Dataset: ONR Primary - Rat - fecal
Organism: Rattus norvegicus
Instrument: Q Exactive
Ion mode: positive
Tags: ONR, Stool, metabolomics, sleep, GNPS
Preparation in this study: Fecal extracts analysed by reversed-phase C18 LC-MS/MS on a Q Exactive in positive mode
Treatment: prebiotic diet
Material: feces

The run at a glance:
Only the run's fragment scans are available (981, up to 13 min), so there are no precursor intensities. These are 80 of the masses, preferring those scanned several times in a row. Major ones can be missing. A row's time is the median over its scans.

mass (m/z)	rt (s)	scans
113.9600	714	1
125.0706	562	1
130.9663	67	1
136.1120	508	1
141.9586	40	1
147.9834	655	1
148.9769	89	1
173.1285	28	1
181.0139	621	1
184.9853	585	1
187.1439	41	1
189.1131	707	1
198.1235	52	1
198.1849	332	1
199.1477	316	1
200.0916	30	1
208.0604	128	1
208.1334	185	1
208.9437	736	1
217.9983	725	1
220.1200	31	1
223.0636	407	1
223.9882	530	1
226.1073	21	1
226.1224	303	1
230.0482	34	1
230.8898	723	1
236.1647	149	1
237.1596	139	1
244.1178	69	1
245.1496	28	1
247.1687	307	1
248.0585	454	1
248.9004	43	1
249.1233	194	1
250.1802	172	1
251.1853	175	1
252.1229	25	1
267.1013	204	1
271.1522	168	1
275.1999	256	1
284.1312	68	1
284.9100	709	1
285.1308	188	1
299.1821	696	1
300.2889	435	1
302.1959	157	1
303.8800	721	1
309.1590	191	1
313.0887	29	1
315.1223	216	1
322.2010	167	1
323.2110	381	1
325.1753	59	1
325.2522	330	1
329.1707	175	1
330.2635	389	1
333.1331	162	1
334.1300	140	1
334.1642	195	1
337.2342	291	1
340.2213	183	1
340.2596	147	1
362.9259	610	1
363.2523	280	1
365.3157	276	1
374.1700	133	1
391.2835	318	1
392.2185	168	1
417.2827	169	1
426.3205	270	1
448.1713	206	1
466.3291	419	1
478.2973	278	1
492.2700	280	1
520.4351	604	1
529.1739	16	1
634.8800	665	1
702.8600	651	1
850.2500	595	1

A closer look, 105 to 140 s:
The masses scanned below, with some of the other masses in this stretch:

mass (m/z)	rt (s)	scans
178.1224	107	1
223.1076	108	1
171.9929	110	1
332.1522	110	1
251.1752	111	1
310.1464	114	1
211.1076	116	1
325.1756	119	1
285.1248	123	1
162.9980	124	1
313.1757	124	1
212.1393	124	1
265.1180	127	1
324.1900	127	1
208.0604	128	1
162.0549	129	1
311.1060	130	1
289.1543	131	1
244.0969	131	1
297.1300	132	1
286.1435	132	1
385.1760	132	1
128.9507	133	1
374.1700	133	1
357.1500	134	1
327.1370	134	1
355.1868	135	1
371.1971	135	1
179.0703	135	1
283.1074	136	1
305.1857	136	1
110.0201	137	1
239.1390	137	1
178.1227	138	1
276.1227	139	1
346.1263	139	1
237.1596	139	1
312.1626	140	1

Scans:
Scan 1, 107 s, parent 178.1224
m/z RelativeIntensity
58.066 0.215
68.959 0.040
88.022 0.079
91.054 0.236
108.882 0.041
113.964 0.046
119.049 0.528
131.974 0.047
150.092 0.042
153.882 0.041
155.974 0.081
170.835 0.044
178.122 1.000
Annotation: Fragment formulas: 150.092 C9H12NO+, 119.049 C8H7O+, 91.054 C7H7+, 58.066 C3H8N+. The ion is C11H16NO+.
Ranked candidates for C11H16NO [M]+: trimethyl(phenacyl)azanium, C[N+](C)(C)CC(=O)c1ccccc1, p=23%; (3-formylphenyl)methyl-trimethylazanium, C[N+](C)(C)Cc1cccc(C=O)c1, p=18%; (2-formylphenyl)methyl-trimethylazanium, C[N+](C)(C)Cc1ccccc1C=O, p=17%; (4-formylphenyl)methyl-trimethylazanium, C[N+](C)(C)Cc1ccc(C=O)cc1, p=4%; other, p=38%

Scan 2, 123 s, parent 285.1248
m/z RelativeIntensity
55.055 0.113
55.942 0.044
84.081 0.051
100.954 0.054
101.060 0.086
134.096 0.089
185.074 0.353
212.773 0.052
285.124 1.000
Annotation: By mass alone: 134.096 C9H12N+, 84.081 C5H10N+, 55.055 C4H7+.

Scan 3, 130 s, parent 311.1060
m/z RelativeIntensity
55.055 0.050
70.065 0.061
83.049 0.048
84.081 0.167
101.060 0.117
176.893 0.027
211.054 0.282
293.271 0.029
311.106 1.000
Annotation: Formula candidates: C14H19N2O4S+ 0.53. If right, neutral C14H18N2O4S, [M+H]+. Assuming C14H19N2O4S+: fragments: 211.054 C9H11N2O2S+, 101.060 C5H9O2+, 84.081 C5H10N+.

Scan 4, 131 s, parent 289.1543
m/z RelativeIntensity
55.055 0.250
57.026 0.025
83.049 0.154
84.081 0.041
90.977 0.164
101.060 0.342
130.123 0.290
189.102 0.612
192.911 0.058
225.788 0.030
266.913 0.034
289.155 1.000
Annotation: Formula candidates: C16H21N2O3+ 0.82. If right, neutral C16H20N2O3, [M+H]+. Assuming C16H21N2O3+: fragments: 189.102 C11H13N2O+, 101.060 C5H9O2+.

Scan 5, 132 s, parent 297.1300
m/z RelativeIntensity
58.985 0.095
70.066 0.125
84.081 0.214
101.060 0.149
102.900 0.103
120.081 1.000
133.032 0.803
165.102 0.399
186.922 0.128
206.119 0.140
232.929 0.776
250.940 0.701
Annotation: By mass alone: 101.060 C5H9O2+, 84.081 C5H10N+, 70.066 C4H8N+. Possible markers: 84.081 (lysine or pipecolate immonium).

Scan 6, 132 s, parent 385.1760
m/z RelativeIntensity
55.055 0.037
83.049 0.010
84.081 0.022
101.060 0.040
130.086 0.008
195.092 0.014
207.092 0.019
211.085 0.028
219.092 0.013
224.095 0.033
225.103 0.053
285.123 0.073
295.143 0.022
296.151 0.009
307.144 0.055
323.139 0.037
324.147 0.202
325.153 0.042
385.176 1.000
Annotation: Formula candidates: C21H25N2O5+ 0.69. If right, neutral C21H24N2O5, [M+H]+. Assuming C21H25N2O5+: assigned ions: 307.144 C19H19N2O2+, 285.123 C16H17N2O3+.

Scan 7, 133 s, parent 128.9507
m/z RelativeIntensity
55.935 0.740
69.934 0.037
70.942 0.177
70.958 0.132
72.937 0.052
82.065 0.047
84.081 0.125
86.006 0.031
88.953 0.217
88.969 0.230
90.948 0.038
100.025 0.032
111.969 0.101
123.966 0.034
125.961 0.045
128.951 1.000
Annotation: Reads as inorganic or metal-containing ion.

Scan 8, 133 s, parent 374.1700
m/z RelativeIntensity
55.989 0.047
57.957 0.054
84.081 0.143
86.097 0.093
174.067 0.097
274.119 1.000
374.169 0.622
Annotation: By mass alone: 86.097 C5H12N+, 84.081 C5H10N+. Formula candidates: C19H24N3O5+ 0.46; C15H30NNaO6P+ 0.18.

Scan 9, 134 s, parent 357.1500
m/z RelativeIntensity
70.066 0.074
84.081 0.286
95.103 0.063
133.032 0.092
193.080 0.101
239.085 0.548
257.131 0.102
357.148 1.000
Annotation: By mass alone: 84.081 C5H10N+, 70.066 C4H8N+. Possible markers: 84.081 (lysine or pipecolate immonium). Formula candidates: C13H29N2O5S2+ 0.11.

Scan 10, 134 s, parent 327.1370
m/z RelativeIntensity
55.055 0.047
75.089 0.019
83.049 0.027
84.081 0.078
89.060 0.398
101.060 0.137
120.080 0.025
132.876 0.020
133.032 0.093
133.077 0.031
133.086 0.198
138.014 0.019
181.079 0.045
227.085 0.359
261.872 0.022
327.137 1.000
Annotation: Neutral losses: C6H10O4 to 181.079. By mass alone: 120.080 C8H10N+, 89.060 C4H9O2+, 84.081 C5H10N+, 55.055 C4H7+. Possible markers: 89.060 (polyethylene glycol unit), 84.081 (lysine or pipecolate immonium). Formula candidates: C15H23N2O4S+ 0.46.

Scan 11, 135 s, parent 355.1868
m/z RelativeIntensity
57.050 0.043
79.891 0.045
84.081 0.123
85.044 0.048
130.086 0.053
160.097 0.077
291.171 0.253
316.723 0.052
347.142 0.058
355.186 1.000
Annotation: Neutral losses: CH2O2 + H2O to 291.171. By mass alone: 160.097 C7H14NO3+, 84.081 C5H10N+. Possible markers: 84.081 (lysine or pipecolate immonium).

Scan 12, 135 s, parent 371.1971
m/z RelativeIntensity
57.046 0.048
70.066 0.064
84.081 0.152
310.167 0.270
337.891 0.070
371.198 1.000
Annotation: Fragment formulas: 84.081 C5H10N+, 70.066 C4H8N+, 57.046 C2H5N2+. Ion formula probably C21H27N2O4+.

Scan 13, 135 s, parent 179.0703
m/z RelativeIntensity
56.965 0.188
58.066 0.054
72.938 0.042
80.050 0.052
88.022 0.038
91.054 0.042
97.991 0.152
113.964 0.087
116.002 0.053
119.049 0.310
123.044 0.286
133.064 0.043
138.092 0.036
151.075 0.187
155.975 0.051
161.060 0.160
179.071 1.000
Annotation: Neutral losses: H2O to 161.060, CO to 151.075, CH2O2 to 133.064, C2H4O2 to 119.049. Ion C10H11O3+, likely [M+H]+ of C10H10O3; structure open.
Ranked candidates for C10H10O3 [M+H]+: 5,6-dihydroxy-2-methyl-2,3-dihydroinden-1-one, CC1Cc2cc(O)c(O)cc2C1=O, p=9%; Coniferyl aldehyde, COc1cc(C=CC=O)ccc1O, p=5%; other, p=86%

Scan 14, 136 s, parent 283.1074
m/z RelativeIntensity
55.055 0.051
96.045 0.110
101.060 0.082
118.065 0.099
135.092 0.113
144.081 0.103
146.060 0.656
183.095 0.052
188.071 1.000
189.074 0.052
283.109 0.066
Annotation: The ion is C16H15N2O3+. This scan alone may not settle the call.
Ranked candidates for C16H15N2O3 [M]+: O=C(O)C(Cc1c[nH]c2ccccc12)[n+]1cccc(O)c1 (in silico), p=18%; other, p=82%

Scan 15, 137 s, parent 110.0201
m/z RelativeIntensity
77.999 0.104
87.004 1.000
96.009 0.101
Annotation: Reads as inorganic or metal-containing ion. This scan alone may not settle the call.

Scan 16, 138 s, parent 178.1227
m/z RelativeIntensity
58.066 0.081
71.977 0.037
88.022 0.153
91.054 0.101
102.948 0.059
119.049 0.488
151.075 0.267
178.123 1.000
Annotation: Neutral losses: C3H9N to 119.049. The ion is C11H16NO+. This scan alone may not settle the call.
Ranked candidates for C11H16NO [M]+: (2-formylphenyl)methyl-trimethylazanium, C[N+](C)(C)Cc1ccccc1C=O, p=26%; trimethyl(phenacyl)azanium, C[N+](C)(C)CC(=O)c1ccccc1, p=16%; (3-formylphenyl)methyl-trimethylazanium, C[N+](C)(C)Cc1cccc(C=O)c1, p=8%; (4-formylphenyl)methyl-trimethylazanium, C[N+](C)(C)Cc1ccc(C=O)cc1, p=5%; other, p=45%

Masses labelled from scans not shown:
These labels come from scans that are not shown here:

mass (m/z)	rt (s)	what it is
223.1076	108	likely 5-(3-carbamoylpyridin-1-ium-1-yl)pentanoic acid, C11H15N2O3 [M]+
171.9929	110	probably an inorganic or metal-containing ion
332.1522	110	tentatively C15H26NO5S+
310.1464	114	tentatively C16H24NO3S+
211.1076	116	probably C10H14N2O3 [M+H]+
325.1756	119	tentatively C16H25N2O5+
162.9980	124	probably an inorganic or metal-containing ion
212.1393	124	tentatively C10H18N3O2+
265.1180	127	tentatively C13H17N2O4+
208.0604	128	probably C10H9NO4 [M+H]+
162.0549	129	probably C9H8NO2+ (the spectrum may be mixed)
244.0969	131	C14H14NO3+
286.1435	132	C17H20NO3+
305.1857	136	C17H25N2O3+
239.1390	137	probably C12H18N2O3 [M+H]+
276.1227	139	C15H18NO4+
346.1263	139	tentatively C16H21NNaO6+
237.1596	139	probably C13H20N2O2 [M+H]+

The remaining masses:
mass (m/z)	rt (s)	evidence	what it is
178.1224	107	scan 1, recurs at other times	C11H16NO+ (perhaps background, or a peak's tail)
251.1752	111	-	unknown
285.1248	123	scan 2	unknown
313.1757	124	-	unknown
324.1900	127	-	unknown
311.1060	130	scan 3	unknown
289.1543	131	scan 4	unknown
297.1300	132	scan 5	unknown
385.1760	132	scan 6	unknown
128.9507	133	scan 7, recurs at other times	probably an inorganic or metal-containing ion (perhaps background, or a peak's tail)
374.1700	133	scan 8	unknown
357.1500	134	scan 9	unknown
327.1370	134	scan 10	unknown
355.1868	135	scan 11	unknown
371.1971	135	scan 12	tentatively C21H27N2O4+
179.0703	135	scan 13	probably C10H10O3 [M+H]+
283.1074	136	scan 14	probably C16H15N2O3+
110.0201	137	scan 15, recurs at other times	probably an inorganic or metal-containing ion (perhaps background, or a peak's tail)
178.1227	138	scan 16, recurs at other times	probably C11H16NO+ (perhaps background, or a peak's tail)
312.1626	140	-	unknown